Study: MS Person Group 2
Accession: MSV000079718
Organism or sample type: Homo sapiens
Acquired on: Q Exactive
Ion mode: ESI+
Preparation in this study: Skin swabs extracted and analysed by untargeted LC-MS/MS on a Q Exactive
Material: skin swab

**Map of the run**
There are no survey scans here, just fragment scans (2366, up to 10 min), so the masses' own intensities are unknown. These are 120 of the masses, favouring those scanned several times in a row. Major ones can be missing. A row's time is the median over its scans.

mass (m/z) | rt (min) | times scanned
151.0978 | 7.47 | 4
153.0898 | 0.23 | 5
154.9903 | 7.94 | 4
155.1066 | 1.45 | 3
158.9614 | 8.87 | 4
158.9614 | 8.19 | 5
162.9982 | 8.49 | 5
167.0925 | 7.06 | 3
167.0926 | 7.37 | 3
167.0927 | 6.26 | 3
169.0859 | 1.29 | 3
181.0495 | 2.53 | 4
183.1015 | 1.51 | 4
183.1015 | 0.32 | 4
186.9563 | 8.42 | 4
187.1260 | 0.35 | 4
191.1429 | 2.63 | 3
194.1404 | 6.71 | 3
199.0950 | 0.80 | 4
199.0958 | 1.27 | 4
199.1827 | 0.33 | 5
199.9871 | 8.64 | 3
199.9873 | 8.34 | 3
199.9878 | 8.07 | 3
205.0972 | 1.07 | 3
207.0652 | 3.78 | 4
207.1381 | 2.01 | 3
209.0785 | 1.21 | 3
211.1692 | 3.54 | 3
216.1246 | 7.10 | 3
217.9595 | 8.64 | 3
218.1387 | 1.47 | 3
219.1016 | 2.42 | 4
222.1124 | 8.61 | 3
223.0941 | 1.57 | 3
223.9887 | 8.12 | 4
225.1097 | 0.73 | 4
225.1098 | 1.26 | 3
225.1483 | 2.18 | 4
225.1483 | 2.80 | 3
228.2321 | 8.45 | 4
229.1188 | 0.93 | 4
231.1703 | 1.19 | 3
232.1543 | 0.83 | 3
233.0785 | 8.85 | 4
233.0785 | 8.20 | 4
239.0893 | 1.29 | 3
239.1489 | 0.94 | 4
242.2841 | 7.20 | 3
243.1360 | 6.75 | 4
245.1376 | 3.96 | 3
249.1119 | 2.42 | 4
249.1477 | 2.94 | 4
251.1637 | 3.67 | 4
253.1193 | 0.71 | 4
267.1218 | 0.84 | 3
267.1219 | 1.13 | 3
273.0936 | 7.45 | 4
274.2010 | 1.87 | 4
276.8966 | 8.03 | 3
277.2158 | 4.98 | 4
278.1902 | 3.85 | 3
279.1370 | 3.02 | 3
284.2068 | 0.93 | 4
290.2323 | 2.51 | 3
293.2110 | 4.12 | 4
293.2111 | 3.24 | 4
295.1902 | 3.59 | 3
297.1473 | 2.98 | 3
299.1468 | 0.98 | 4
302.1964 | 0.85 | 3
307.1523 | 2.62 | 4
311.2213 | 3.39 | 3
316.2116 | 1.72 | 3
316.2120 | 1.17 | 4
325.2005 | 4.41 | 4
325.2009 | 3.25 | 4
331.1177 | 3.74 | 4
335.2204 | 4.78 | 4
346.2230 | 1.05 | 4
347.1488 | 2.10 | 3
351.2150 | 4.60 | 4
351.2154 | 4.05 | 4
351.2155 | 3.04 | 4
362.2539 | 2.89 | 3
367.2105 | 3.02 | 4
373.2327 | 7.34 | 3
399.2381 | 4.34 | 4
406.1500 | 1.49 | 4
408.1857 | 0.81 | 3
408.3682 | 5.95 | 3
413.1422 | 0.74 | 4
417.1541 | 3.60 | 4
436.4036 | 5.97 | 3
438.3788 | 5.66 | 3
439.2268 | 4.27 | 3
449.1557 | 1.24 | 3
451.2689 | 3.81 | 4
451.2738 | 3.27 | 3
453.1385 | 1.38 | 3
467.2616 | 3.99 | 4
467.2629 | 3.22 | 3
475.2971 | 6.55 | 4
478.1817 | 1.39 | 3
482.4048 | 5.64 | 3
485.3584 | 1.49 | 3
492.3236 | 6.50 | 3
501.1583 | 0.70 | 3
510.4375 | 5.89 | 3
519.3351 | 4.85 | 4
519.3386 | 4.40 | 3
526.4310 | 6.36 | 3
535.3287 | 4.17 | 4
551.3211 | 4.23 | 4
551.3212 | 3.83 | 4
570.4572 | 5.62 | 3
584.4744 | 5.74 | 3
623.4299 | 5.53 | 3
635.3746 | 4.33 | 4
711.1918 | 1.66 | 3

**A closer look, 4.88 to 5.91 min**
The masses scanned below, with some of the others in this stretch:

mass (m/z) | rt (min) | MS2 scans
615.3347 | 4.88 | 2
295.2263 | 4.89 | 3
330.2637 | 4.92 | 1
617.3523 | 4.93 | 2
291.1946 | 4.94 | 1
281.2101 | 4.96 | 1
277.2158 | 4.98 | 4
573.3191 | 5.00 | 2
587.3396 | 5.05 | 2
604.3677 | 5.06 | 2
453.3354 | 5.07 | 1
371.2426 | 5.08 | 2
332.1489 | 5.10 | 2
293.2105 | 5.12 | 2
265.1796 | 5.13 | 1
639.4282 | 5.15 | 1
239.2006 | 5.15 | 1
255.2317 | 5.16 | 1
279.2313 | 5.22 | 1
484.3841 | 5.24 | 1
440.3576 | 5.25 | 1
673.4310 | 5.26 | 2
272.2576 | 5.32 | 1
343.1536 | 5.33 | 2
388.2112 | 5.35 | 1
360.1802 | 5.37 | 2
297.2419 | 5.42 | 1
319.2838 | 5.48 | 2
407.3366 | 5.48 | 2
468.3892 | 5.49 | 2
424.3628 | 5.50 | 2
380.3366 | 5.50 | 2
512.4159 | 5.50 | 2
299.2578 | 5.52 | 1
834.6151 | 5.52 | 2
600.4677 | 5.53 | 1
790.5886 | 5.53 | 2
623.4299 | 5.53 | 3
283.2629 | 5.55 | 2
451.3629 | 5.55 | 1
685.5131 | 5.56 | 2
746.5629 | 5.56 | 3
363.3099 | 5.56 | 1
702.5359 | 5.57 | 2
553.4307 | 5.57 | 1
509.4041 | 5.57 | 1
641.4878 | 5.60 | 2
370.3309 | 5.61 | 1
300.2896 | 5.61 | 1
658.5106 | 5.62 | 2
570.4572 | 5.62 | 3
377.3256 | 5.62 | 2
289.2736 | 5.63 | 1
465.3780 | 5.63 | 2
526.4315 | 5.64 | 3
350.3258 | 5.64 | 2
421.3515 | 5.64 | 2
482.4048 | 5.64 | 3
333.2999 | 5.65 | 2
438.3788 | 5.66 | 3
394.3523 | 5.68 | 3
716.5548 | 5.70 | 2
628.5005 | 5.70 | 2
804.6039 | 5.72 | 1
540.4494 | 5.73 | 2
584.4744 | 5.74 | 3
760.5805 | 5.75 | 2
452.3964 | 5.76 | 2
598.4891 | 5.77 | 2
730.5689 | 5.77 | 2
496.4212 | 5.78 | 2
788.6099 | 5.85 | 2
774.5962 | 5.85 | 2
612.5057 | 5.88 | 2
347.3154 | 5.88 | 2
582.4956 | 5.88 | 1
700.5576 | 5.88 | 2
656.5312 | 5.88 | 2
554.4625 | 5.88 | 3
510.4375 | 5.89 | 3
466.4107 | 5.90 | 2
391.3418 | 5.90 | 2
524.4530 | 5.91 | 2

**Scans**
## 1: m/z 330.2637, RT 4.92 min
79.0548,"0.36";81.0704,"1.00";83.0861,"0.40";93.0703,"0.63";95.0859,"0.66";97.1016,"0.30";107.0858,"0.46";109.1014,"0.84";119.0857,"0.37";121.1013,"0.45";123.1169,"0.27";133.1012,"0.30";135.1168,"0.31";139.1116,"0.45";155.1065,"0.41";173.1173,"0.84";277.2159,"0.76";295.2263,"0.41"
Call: Likely formula C18H32O4 ([M+NH4]+, ion C18H36NO4+).
Annotated peaks: 295.2263 C18H31O3+ loss of H2O + NH3; 277.2159 C18H29O2+ loss of 2 H2O + NH3; 173.1173 C9H17O3+; 155.1065 C9H15O2+; 139.1116 C9H15O+; 135.1168 C10H15+; 133.1012 C10H13+; 123.1169 C9H15+; 119.0857 C9H11+; 109.1014 C8H13+; 107.0858 C8H11+; 97.1016 C7H13+; 95.0859 C7H11+; 93.0703 C7H9+; 83.0861 C6H11+; 81.0704 C6H9+; 79.0548 C6H7+

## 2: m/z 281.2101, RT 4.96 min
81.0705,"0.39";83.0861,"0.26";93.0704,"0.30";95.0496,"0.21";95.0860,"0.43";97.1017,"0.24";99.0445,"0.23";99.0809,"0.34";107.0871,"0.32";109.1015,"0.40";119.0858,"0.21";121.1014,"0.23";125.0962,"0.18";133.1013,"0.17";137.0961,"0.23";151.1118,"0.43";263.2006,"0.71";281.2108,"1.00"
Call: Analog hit: 8-[3-oxo-2-[(E)-pent-2-enyl]cyclopenten-1-yl]octanoic acid | CCC=CCC1=C(CCCCCCCC(=O)O)CCC1=O | [M+H]+ | delta -12.0000 | -C. 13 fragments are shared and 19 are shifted. Ion C17H29O3+, neutral C17H28O3. The scaffold is a hypothesis.
Annotated peaks: 281.2108 precursor; 263.2006 C17H27O2+ loss of H2O; 151.1118 C10H15O+; 137.0961 C9H13O+; 133.1013 C10H13+; 119.0858 C9H11+; 109.1015 C8H13+; 97.1017 C7H13+; 95.0860 C7H11+; 95.0496 C6H7O+; 93.0704 C7H9+; 83.0861 C6H11+; 81.0705 C6H9+

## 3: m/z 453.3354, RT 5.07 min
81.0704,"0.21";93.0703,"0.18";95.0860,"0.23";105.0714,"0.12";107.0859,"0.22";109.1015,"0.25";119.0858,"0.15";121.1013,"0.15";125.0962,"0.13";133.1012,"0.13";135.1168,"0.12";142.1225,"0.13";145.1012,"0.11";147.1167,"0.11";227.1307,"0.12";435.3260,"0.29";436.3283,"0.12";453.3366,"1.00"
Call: Composition C30H45O3+; not identified further.
Annotated peaks: 453.3366 precursor; 435.3260 C30H43O2+ loss of H2O; 147.1167 C11H15+; 145.1012 C11H13+; 135.1168 C10H15+; 133.1012 C10H13+; 119.0858 C9H11+; 109.1015 C8H13+; 107.0859 C8H11+; 95.0860 C7H11+; 93.0703 C7H9+; 81.0704 C6H9+

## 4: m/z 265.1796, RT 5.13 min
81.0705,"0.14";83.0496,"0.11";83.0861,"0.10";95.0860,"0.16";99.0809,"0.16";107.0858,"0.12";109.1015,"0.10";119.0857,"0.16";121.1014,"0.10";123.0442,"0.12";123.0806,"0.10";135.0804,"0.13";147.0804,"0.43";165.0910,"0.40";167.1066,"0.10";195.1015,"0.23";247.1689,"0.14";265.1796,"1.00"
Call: Composition C16H25O3+; not identified further.
Annotated peaks: 265.1796 precursor; 247.1689 C16H23O2+ loss of H2O; 195.1015 C11H15O3+ loss of C5H10; 167.1066 C10H15O2+ loss of C6H10O; 165.0910 C10H13O2+; 147.0804 C10H11O+; 123.0442 C7H7O2+; 119.0857 C9H11+; 109.1015 C8H13+; 107.0858 C8H11+; 99.0809 C6H11O+; 95.0860 C7H11+; 83.0861 C6H11+; 83.0496 C5H7O+; 81.0705 C6H9+

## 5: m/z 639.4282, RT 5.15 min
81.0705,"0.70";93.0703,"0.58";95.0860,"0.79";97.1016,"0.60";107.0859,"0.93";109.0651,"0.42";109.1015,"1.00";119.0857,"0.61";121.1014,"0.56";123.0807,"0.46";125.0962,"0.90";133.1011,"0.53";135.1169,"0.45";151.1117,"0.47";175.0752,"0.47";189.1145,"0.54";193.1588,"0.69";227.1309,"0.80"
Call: Formula C39H58O7 ([M+H]+), rings plus double bonds: 11. No structure assigned.
Annotated peaks: 193.1588 C13H21O+; 175.0752 C11H11O2+; 151.1117 C10H15O+; 135.1169 C10H15+; 133.1011 C10H13+; 119.0857 C9H11+; 109.1015 C8H13+; 109.0651 C7H9O+; 107.0859 C8H11+; 97.1016 C7H13+; 95.0860 C7H11+; 93.0703 C7H9+; 81.0705 C6H9+

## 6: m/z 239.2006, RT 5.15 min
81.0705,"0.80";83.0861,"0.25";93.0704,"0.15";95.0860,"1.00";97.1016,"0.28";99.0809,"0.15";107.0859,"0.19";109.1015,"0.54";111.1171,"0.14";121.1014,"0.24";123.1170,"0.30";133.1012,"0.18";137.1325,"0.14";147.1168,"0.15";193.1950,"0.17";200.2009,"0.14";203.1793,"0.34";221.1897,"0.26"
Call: Composition C15H27O2+; not identified further.
Annotated peaks: 221.1897 C15H25O+ loss of H2O; 203.1793 C15H23+ loss of 2 H2O; 193.1950 C14H25+ loss of CH2O2; 137.1325 C10H17+; 123.1170 C9H15+; 111.1171 C8H15+; 109.1015 C8H13+; 107.0859 C8H11+; 99.0809 C6H11O+; 97.1016 C7H13+; 95.0860 C7H11+; 93.0704 C7H9+; 83.0861 C6H11+; 81.0705 C6H9+

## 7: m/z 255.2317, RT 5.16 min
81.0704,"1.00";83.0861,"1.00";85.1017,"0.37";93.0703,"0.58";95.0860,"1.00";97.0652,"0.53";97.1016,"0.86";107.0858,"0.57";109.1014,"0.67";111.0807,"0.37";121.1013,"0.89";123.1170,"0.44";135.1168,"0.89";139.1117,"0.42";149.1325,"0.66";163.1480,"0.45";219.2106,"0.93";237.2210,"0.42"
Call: Composition C16H31O2+; not identified further. Class: Fatty Acyls.
Annotated peaks: 237.2210 C16H29O+ loss of H2O; 219.2106 C16H27+ loss of 2 H2O; 139.1117 C9H15O+; 135.1168 C10H15+; 123.1170 C9H15+; 111.0807 C7H11O+; 109.1014 C8H13+; 107.0858 C8H11+; 97.1016 C7H13+; 97.0652 C6H9O+; 95.0860 C7H11+; 93.0703 C7H9+; 85.1017 C6H13+; 83.0861 C6H11+; 81.0704 C6H9+

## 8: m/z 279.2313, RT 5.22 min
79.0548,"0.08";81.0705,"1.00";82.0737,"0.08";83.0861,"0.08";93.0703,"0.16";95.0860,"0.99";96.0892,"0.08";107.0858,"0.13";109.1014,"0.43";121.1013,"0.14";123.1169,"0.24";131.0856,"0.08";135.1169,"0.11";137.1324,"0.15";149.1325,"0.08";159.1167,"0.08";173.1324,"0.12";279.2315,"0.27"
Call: FA 18:3, C18H30O2, [M+H]+ (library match).
Annotated peaks: 279.2315 precursor; 149.1325 C11H17+; 137.1324 C10H17+; 135.1169 C10H15+; 131.0856 C10H11+; 123.1169 C9H15+; 109.1014 C8H13+; 107.0858 C8H11+; 95.0860 C7H11+; 93.0703 C7H9+; 83.0861 C6H11+; 81.0705 C6H9+; 79.0548 C6H7+

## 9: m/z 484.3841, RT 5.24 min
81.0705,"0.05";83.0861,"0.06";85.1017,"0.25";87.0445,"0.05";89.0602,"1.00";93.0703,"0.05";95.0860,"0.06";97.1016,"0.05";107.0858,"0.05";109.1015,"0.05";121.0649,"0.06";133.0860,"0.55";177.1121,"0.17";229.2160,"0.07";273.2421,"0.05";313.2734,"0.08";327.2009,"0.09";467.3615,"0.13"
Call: Likely formula C24H50O8 ([M+NH4]+, ion C24H54NO8+). Class: Organooxygen compounds.
Annotated peaks: 327.2009 C14H31O8+; 229.2160 C14H29O2+; 177.1121 C8H17O4+; 133.0860 C6H13O3+; 121.0649 C8H9O+; 109.1015 C8H13+; 107.0858 C8H11+; 97.1016 C7H13+; 95.0860 C7H11+; 93.0703 C7H9+; 89.0602 C4H9O2+; 87.0445 C4H7O2+; 85.1017 C6H13+; 83.0861 C6H11+; 81.0705 C6H9+
Structure candidates for C24H50O8 [M+NH4]+, most likely first: CCCCCCCCCCOCCOCCOCCOCCOCCOCCOCCO (0.50); something else (0.50)

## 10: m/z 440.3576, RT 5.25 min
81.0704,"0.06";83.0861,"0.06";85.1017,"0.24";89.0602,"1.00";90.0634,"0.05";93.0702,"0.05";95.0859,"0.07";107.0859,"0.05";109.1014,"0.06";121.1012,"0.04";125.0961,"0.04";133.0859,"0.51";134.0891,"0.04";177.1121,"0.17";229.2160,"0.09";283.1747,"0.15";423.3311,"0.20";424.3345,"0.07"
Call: Likely formula C22H46O7 ([M+NH4]+, ion C22H50NO7+).
Annotated peaks: 423.3311 C22H47O7+ loss of NH3; 283.1747 C12H27O7+; 229.2160 C14H29O2+; 177.1121 C8H17O4+; 133.0859 C6H13O3+; 109.1014 C8H13+; 107.0859 C8H11+; 95.0859 C7H11+; 93.0702 C7H9+; 89.0602 C4H9O2+; 85.1017 C6H13+; 83.0861 C6H11+; 81.0704 C6H9+
Structure candidates for C22H46O7 [M+NH4]+, most likely first: CCCCCCCCCCOCCOCCOCCOCCOCCOCCO (0.45); CC(C)CCCCCCCOCCOCCOCCOCCOCCOCCO (0.06); something else (0.49)

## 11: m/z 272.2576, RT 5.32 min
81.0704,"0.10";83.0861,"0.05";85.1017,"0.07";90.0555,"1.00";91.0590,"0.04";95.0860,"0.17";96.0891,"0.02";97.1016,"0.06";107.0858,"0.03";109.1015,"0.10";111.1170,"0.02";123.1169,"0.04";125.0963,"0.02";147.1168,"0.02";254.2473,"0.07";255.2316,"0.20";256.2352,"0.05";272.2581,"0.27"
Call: Composition C16H34NO2+; not identified further.
Annotated peaks: 272.2581 precursor; 255.2316 C16H31O2+ loss of NH3; 254.2473 C16H32NO+ loss of H2O; 109.1015 C8H13+; 97.1016 C7H13+; 95.0860 C7H11+; 90.0555 C3H8NO2+; 85.1017 C6H13+; 83.0861 C6H11+; 81.0704 C6H9+

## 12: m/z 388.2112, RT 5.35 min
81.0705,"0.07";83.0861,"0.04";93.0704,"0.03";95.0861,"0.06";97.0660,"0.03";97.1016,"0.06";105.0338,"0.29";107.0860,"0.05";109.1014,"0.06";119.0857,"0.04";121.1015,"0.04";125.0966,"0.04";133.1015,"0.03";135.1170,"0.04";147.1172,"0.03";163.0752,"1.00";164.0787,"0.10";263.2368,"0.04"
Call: Composition C22H30NO5+; not identified further.
Annotated peaks: 163.0752 C10H11O2+; 119.0857 C9H11+; 109.1014 C8H13+; 107.0860 C8H11+; 105.0338 C7H5O+; 97.1016 C7H13+; 95.0861 C7H11+; 81.0705 C6H9+

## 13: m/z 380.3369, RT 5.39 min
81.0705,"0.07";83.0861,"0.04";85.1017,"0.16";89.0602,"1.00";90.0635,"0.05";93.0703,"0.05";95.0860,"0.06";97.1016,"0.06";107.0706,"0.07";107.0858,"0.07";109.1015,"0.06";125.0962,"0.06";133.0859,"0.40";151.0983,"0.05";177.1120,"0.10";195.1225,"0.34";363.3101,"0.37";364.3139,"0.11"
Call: Likely 3,6,9,12-Tetraoxatetracosan-1-ol, CCCCCCCCCCCCOCCOCCOCCOCCO or a close isomer (C20H42O5, [M+NH4]+).
Annotated peaks: 363.3101 C20H43O5+ loss of NH3; 195.1225 C8H19O5+; 109.1015 C8H13+; 107.0858 C8H11+; 107.0706 C4H11O3+; 97.1016 C7H13+; 95.0860 C7H11+; 93.0703 C7H9+; 85.1017 C6H13+; 83.0861 C6H11+; 81.0705 C6H9+

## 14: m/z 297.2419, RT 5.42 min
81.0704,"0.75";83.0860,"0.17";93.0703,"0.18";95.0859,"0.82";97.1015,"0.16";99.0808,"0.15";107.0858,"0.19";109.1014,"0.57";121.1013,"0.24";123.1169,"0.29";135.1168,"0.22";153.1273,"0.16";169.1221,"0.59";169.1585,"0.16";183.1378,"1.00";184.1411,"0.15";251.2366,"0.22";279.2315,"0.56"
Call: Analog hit: FA 18:2 | [M+H-H2O]+ | delta +34.0055 | +H2O2. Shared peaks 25, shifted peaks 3. Ion formula C18H33O3+. The scaffold is a hypothesis.
Annotated peaks: 279.2315 C18H31O2+ loss of H2O; 183.1378 C11H19O2+; 169.1221 C10H17O2+; 135.1168 C10H15+; 123.1169 C9H15+; 109.1014 C8H13+; 107.0858 C8H11+; 99.0808 C6H11O+; 97.1015 C7H13+; 95.0859 C7H11+; 93.0703 C7H9+; 83.0860 C6H11+; 81.0704 C6H9+

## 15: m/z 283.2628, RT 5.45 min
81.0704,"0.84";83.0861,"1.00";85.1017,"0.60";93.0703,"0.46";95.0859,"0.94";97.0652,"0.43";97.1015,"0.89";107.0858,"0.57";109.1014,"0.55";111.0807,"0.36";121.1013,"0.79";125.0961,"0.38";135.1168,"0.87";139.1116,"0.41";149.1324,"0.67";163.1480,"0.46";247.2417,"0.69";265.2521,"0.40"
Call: Composition C18H35O2+; not identified further.
Annotated peaks: 265.2521 C18H33O+ loss of H2O; 247.2417 C18H31+ loss of 2 H2O; 149.1324 C11H17+; 139.1116 C9H15O+; 135.1168 C10H15+; 111.0807 C7H11O+; 109.1014 C8H13+; 107.0858 C8H11+; 97.1015 C7H13+; 97.0652 C6H9O+; 95.0859 C7H11+; 93.0703 C7H9+; 85.1017 C6H13+; 83.0861 C6H11+; 81.0704 C6H9+

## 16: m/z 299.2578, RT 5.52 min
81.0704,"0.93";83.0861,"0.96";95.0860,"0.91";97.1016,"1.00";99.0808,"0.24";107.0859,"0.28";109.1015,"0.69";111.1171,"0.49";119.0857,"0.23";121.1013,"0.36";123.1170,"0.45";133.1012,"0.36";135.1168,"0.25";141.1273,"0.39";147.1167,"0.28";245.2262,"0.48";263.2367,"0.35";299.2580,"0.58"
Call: Composition C18H35O3+; not identified further.
Annotated peaks: 299.2580 precursor; 263.2367 C18H31O+ loss of 2 H2O; 245.2262 C18H29+ loss of 3 H2O; 147.1167 C11H15+; 141.1273 C9H17O+; 135.1168 C10H15+; 133.1012 C10H13+; 123.1170 C9H15+; 119.0857 C9H11+; 111.1171 C8H15+; 109.1015 C8H13+; 107.0859 C8H11+; 99.0808 C6H11O+; 97.1016 C7H13+; 95.0860 C7H11+; 83.0861 C6H11+; 81.0704 C6H9+

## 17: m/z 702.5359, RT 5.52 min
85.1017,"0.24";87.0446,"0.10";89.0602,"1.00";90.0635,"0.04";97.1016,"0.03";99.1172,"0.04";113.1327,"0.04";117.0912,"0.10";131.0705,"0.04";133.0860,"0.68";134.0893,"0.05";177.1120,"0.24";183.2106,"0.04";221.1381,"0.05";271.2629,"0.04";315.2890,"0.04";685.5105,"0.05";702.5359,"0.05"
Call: Likely formula C35H72O12 ([M+NH4]+, ion C35H76NO12+).
Annotated peaks: 702.5359 precursor; 685.5105 C35H73O12+ loss of NH3; 315.2890 C19H39O3+; 221.1381 C10H21O5+; 183.2106 C13H27+; 177.1120 C8H17O4+; 133.0860 C6H13O3+; 117.0912 C6H13O2+; 99.1172 C7H15+; 89.0602 C4H9O2+; 87.0446 C4H7O2+; 85.1017 C6H13+

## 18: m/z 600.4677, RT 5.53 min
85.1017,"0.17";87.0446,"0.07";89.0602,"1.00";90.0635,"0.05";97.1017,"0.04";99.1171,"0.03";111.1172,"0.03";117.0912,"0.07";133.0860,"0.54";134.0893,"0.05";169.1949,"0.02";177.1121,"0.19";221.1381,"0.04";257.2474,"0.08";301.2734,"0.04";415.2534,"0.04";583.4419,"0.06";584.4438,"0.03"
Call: Likely formula C30H62O10 ([M+NH4]+, ion C30H66NO10+). Class: Organooxygen compounds.
Annotated peaks: 583.4419 C30H63O10+ loss of NH3; 301.2734 C18H37O3+; 257.2474 C16H33O2+; 177.1121 C8H17O4+; 133.0860 C6H13O3+; 117.0912 C6H13O2+; 97.1017 C7H13+; 89.0602 C4H9O2+; 87.0446 C4H7O2+; 85.1017 C6H13+
Structure candidates for C30H62O10 [M+NH4]+, most likely first: CCCCCCCCCCOCC(C)OCC(C)OCCOCCOCCOCCOCCOCCOCCO (0.51); Polidocanol, CCCCCCCCCCCCOCCOCCOCCOCCOCCOCCOCCOCCOCCO (0.03); something else (0.46)

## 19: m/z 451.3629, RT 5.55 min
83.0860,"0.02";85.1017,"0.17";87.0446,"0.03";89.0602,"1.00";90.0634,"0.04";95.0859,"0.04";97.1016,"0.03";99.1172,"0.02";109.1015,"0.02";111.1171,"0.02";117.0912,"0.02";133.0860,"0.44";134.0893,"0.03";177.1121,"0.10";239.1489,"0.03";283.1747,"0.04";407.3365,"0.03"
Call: Composition C24H51O7+; not identified further. Class: Organooxygen compounds.
Annotated peaks: 85.1017 C6H13+

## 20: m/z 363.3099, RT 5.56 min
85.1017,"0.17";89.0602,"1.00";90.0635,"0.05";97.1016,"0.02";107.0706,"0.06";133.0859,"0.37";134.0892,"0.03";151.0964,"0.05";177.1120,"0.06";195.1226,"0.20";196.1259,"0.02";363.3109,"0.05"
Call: Comes out with scan 13, and the two masses fit one molecule, C20H42O5, as [M+NH4]+ there and [M+H]+ here. So this ion is probably C20H43O5+.
Annotated peaks: 363.3109 precursor; 195.1226 C8H19O5+; 151.0964 C6H15O4+; 107.0706 C4H11O3+; 85.1017 C6H13+

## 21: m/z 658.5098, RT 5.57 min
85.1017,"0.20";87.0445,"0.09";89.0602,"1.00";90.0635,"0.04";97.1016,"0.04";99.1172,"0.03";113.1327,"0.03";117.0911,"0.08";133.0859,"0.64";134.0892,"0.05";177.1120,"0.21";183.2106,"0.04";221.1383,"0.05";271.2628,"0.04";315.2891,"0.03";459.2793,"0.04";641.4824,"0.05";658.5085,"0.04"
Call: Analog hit: Polidocanol | CCCCCCCCCCCCOCCOCCOCCOCCOCCOCCOCCOCCOCCO | [M+NH4]+ | delta +58.0419 | +C3H6O. 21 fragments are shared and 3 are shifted. Formula C33H68O11, [M+NH4]+. Treat the relationship as a lead only.
Annotated peaks: 658.5085 precursor; 641.4824 C33H69O11+ loss of NH3; 315.2891 C19H39O3+; 271.2628 C17H35O2+; 221.1383 C10H21O5+; 177.1120 C8H17O4+; 133.0859 C6H13O3+; 117.0911 C6H13O2+; 113.1327 C8H17+; 99.1172 C7H15+; 97.1016 C7H13+; 89.0602 C4H9O2+; 87.0445 C4H7O2+; 85.1017 C6H13+

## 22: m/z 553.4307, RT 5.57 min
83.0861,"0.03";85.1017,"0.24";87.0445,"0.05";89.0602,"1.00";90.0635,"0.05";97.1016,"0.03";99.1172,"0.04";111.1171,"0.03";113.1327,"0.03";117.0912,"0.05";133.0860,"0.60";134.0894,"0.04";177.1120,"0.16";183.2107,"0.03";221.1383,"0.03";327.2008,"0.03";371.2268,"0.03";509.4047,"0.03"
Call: Likely formula C29H60O9 ([M+H]+, ion C29H61O9+).
Annotated peaks: 177.1120 C8H17O4+; 133.0860 C6H13O3+; 117.0912 C6H13O2+; 89.0602 C4H9O2+; 87.0445 C4H7O2+; 85.1017 C6H13+
Structure candidates for C29H60O9 [M+H]+, most likely first: CCCCCCCCCCCCCOCCOCCOCCOCCOCCOCCOCCOCCO (0.36); CC(C)CCCCCCCCCCOCCOCCOCCOCCOCCOCCOCCOCCO (0.05); something else (0.59)

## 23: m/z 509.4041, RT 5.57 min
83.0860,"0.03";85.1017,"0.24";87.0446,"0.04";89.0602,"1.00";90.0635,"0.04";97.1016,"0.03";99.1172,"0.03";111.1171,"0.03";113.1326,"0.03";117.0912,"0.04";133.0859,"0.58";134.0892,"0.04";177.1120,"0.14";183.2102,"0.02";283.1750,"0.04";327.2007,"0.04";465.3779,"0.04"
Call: Likely formula C27H56O8 ([M+H]+, ion C27H57O8+).
Annotated peaks: 117.0912 C6H13O2+; 87.0446 C4H7O2+; 85.1017 C6H13+
Structure candidates for C27H56O8 [M+H]+, most likely first: CCCCCCCCCCCCCOCCOCCOCCOCCOCCOCCOCCO (0.13); CC(C)CCCCCCCCCCOCCOCCOCCOCCOCCOCCOCCO (0.09); something else (0.78)

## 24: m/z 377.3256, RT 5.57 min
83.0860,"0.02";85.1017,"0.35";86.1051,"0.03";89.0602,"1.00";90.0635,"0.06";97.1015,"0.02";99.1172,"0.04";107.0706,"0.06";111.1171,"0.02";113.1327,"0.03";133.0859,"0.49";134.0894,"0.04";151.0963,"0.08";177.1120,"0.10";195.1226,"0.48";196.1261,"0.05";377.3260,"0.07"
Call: Composition C21H45O5+; not identified further.
Annotated peaks: 377.3260 precursor; 195.1226 C8H19O5+; 151.0963 C6H15O4+; 107.0706 C4H11O3+; 85.1017 C6H13+

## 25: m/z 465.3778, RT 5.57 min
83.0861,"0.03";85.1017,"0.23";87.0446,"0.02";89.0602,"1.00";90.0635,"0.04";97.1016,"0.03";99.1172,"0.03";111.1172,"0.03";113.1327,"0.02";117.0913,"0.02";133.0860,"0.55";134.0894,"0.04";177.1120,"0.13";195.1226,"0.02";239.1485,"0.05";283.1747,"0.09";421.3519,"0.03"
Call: Likely formula C25H52O7 ([M+H]+, ion C25H53O7+).
Annotated peaks: 283.1747 C12H27O7+; 239.1485 C10H23O6+; 85.1017 C6H13+

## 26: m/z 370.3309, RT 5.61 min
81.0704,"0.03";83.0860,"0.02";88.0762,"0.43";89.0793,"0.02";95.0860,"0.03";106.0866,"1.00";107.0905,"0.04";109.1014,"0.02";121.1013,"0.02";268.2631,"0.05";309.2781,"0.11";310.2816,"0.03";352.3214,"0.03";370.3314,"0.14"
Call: Level 3: C22H43NO3 | [M+H]+ | FA 18:1 amide of diethanolamine or isomer.
Annotated peaks: 370.3314 precursor; 352.3214 C22H42NO2+ loss of H2O; 309.2781 C20H37O2+ loss of C2H7NO; 106.0866 C4H12NO2+; 88.0762 C4H10NO+

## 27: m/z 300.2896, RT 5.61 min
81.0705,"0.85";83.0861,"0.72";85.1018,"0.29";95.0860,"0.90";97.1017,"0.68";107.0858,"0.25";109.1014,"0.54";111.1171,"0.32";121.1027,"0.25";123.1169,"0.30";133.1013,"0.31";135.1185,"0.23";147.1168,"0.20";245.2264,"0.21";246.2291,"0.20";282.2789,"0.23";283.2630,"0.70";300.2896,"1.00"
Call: Composition C18H38NO2+; not identified further.
Annotated peaks: 300.2896 precursor; 283.2630 C18H35O2+ loss of NH3; 282.2789 C18H36NO+ loss of H2O; 147.1168 C11H15+; 133.1013 C10H13+; 123.1169 C9H15+; 111.1171 C8H15+; 109.1014 C8H13+; 107.0858 C8H11+; 97.1017 C7H13+; 95.0860 C7H11+; 85.1018 C6H13+; 83.0861 C6H11+; 81.0705 C6H9+

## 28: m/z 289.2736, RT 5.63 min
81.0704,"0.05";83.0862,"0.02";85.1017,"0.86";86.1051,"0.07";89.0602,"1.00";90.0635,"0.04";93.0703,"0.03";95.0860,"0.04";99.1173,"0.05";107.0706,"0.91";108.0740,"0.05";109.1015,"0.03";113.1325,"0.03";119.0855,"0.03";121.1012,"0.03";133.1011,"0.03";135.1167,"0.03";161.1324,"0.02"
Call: Likely formula C17H36O3 ([M+H]+, ion C17H37O3+).
Annotated peaks: 107.0706 C4H11O3+; 99.1173 C7H15+; 85.1017 C6H13+; 81.0704 C6H9+
Structure candidates for C17H36O3 [M+H]+, most likely first: 2-(2-tridecoxyethoxy)ethanol, CCCCCCCCCCCCCOCCOCCO (0.10); something else (0.90)

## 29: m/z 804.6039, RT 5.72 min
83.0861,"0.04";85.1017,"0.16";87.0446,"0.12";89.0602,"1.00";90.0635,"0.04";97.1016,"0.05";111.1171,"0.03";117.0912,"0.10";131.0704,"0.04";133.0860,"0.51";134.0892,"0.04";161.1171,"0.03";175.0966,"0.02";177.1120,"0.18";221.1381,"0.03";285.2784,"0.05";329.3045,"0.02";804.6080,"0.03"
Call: Likely formula C40H82O14 ([M+NH4]+, ion C40H86NO14+).
Annotated peaks: 804.6080 precursor; 285.2784 C18H37O2+; 177.1120 C8H17O4+; 133.0860 C6H13O3+; 117.0912 C6H13O2+; 97.1016 C7H13+; 89.0602 C4H9O2+; 87.0446 C4H7O2+; 85.1017 C6H13+
Structure candidates for C40H82O14 [M+NH4]+, most likely first: CCCCCCCCCCCCCCOCCOCCOCCOCCOCCOCCOCCOCCOCCOCCOCCOCCOCCO (0.49); something else (0.51)

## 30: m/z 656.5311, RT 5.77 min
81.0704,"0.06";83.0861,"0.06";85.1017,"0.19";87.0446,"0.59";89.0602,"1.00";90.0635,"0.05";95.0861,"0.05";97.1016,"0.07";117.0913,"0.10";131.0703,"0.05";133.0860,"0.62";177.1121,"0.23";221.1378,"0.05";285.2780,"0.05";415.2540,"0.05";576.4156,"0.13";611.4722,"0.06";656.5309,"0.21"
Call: Likely formula C34H70O10 ([M+NH4]+, ion C34H74NO10+).
Annotated peaks: 656.5309 precursor; 611.4722 C32H67O10+ loss of C2H7N; 415.2540 C18H39O10+; 285.2780 C18H37O2+; 131.0703 C6H11O3+; 117.0913 C6H13O2+; 97.1016 C7H13+; 95.0861 C7H11+; 87.0446 C4H7O2+; 85.1017 C6H13+; 83.0861 C6H11+; 81.0704 C6H9+
Structure candidates for C34H70O10 [M+NH4]+, most likely first: CCCCCCCCCCCCCCCCOCCOCCOCCOCCOCCOCCOCCOCCOCCO (0.46); something else (0.54)

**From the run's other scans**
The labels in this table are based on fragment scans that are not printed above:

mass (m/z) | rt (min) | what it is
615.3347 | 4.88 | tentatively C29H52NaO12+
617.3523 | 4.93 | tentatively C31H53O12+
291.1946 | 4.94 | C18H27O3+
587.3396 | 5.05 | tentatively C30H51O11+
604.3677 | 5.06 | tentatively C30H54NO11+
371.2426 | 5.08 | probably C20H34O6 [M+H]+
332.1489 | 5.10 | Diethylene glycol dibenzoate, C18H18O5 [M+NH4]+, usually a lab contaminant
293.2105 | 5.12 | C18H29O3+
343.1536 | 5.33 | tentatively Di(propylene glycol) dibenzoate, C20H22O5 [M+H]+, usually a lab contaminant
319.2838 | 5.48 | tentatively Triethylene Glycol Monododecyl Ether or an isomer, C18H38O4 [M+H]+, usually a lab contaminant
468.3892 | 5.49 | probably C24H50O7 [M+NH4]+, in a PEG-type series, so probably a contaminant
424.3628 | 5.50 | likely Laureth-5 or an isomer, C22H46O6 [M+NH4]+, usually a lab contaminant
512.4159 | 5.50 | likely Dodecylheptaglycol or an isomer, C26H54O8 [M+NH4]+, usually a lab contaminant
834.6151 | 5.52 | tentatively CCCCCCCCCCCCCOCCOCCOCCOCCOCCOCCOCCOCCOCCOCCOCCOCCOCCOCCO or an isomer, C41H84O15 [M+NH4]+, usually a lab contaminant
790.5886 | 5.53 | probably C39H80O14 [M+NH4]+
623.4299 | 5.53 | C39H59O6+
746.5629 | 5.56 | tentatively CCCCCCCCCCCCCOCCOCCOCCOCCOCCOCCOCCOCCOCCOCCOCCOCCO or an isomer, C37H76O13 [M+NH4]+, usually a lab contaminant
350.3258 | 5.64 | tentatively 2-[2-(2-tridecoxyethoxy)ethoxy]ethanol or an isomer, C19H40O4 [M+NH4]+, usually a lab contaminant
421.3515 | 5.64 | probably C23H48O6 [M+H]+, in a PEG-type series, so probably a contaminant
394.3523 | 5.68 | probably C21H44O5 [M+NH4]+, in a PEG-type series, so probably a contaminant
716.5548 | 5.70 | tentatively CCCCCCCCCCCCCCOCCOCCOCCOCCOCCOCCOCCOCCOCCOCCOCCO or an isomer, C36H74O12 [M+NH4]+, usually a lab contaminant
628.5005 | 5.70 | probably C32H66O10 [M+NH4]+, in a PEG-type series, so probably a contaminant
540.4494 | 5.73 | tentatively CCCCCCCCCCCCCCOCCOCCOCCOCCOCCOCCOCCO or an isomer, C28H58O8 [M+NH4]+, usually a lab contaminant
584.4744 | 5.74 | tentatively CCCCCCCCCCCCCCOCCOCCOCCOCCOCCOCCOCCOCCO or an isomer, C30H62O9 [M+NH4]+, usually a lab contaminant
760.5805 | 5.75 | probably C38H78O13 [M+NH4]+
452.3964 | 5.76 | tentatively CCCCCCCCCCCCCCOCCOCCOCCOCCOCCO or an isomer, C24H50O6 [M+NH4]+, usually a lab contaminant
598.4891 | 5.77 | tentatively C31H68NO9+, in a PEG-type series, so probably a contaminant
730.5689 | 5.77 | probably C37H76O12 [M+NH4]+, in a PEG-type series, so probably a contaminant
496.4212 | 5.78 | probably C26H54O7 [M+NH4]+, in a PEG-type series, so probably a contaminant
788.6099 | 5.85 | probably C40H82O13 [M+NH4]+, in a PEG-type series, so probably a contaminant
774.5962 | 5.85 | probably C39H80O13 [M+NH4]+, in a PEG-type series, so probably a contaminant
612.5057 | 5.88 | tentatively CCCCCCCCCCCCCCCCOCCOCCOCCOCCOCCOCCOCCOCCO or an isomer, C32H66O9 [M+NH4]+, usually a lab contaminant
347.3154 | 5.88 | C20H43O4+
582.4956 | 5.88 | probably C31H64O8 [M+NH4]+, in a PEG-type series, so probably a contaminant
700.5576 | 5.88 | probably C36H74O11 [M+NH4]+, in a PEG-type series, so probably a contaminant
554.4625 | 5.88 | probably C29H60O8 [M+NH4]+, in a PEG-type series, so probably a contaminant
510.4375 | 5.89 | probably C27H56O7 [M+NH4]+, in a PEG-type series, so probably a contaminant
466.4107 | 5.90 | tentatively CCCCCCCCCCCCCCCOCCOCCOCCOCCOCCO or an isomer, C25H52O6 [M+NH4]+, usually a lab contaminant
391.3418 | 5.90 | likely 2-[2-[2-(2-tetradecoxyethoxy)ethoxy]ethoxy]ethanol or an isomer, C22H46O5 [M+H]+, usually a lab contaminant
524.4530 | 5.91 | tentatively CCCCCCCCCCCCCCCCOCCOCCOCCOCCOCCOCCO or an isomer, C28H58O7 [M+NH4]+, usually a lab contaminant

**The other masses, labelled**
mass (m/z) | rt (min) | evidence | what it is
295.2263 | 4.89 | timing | probably [M+H-H2O]+ of the molecule that gives 330.2637 (C18H32O4)
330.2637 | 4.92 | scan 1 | probably C18H32O4 [M+NH4]+
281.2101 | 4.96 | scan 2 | probably C17H28O3 [M+H]+
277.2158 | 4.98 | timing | probably [M+H-2H2O]+ of the molecule that gives 330.2637 (C18H32O4)
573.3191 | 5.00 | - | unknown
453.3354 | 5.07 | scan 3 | C30H45O3+
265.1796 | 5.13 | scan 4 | C16H25O3+
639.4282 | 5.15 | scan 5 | probably C39H58O7 [M+H]+
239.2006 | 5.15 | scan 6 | C15H27O2+
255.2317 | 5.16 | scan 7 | C16H31O2+
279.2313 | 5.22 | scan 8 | putatively FA 18:3, C18H30O2 [M+H]+
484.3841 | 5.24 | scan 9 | probably C24H50O8 [M+NH4]+
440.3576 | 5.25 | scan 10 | probably C22H46O7 [M+NH4]+
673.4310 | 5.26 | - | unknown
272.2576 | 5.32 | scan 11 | C16H34NO2+
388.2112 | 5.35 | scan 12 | C22H30NO5+
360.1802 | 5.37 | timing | probably [M+NH4]+ of the molecule that gives 343.1536 (tentatively Di(propylene glycol) dibenzoate), usually a lab contaminant
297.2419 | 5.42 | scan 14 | C18H33O3+
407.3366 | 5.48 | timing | probably [M+H]+ of the molecule that gives 424.3628 (likely Laureth-5 or an isomer), usually a lab contaminant
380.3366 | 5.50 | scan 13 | likely 3,6,9,12-Tetraoxatetracosan-1-ol or an isomer, C20H42O5 [M+NH4]+, usually a lab contaminant
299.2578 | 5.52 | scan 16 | C18H35O3+
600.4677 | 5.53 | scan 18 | probably C30H62O10 [M+NH4]+, in a PEG-type series, so probably a contaminant
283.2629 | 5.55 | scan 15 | C18H35O2+
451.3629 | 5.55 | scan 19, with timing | probably [M+H]+ of the molecule that gives 468.3892 (C24H50O7), in a PEG-type series, so probably a contaminant
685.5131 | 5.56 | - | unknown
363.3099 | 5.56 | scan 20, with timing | probably [M+H]+ of the molecule that gives 380.3366 (likely 3,6,9,12-Tetraoxatetracosan-1-ol or an isomer), usually a lab contaminant
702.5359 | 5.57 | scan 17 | probably C35H72O12 [M+NH4]+
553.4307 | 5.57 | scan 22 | probably C29H60O9 [M+H]+, in a PEG-type series, so probably a contaminant
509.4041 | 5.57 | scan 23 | probably C27H56O8 [M+H]+, in a PEG-type series, so probably a contaminant
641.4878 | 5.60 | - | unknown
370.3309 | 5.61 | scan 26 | tentatively FA 18:1 amide of diethanolamine or an isomer, C22H43NO3 [M+H]+, usually a lab contaminant
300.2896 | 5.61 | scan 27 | C18H38NO2+
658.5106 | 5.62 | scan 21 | probably C33H68O11 [M+NH4]+
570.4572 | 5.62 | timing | probably [M+NH4]+ of the molecule that gives 553.4307 (C29H60O9), in a PEG-type series, so probably a contaminant
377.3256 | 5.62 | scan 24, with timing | probably [M+H]+ of the molecule that gives 394.3523 (C21H44O5), in a PEG-type series, so probably a contaminant
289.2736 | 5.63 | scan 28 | probably C17H36O3 [M+H]+, in a PEG-type series, so probably a contaminant
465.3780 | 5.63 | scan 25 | probably C25H52O7 [M+H]+, in a PEG-type series, so probably a contaminant
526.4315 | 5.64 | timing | probably [M+NH4]+ of the molecule that gives 509.4041 (C27H56O8), in a PEG-type series, so probably a contaminant
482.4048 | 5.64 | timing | probably [M+NH4]+ of the molecule that gives 465.3780 (C25H52O7), in a PEG-type series, so probably a contaminant
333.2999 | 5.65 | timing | probably [M+H]+ of the molecule that gives 350.3258 (tentatively 2-[2-(2-tridecoxyethoxy)ethoxy]ethanol or an isomer), usually a lab contaminant
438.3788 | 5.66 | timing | probably [M+NH4]+ of the molecule that gives 421.3515 (C23H48O6), in a PEG-type series, so probably a contaminant
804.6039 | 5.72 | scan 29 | probably C40H82O14 [M+NH4]+
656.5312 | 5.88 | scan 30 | probably C34H70O10 [M+NH4]+, in a PEG-type series, so probably a contaminant

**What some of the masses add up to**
- At 4.92 min, 3 masses probably come from one molecule, C18H32O4: 330.2637 [M+NH4]+, 295.2263 [M+H-H2O]+ and 277.2158 [M+H-2H2O]+.
- At 5.33 min, 2 masses probably come from one molecule, tentatively Di(propylene glycol) dibenzoate (C20H22O5), usually a lab contaminant: 343.1536 [M+H]+ and 360.1802 [M+NH4]+.
- At 5.49 min, 2 masses probably come from one molecule, C24H50O7, in a PEG-type series, so probably a contaminant: 468.3892 [M+NH4]+ and 451.3629 [M+H]+.
- At 5.50 min, 2 masses probably come from one molecule, likely Laureth-5 or an isomer (C22H46O6), usually a lab contaminant: 424.3628 [M+NH4]+ and 407.3366 [M+H]+.
- At 5.50 min, 2 masses probably come from one molecule, likely 3,6,9,12-Tetraoxatetracosan-1-ol or an isomer (C20H42O5), usually a lab contaminant: 380.3366 [M+NH4]+ and 363.3099 [M+H]+.
- At 5.57 min, 2 masses probably come from one molecule, C29H60O9, in a PEG-type series, so probably a contaminant: 553.4307 [M+H]+ and 570.4572 [M+NH4]+.
- At 5.57 min, 2 masses probably come from one molecule, C27H56O8, in a PEG-type series, so probably a contaminant: 509.4041 [M+H]+ and 526.4315 [M+NH4]+.
- At 5.63 min, 2 masses probably come from one molecule, C25H52O7, in a PEG-type series, so probably a contaminant: 465.3780 [M+H]+ and 482.4048 [M+NH4]+.
- At 5.64 min, 2 masses probably come from one molecule, tentatively 2-[2-(2-tridecoxyethoxy)ethoxy]ethanol or an isomer (C19H40O4), usually a lab contaminant: 350.3258 [M+NH4]+ and 333.2999 [M+H]+.
- At 5.64 min, 2 masses probably come from one molecule, C23H48O6, in a PEG-type series, so probably a contaminant: 421.3515 [M+H]+ and 438.3788 [M+NH4]+.
- At 5.68 min, 2 masses probably come from one molecule, C21H44O5, in a PEG-type series, so probably a contaminant: 394.3523 [M+NH4]+ and 377.3256 [M+H]+.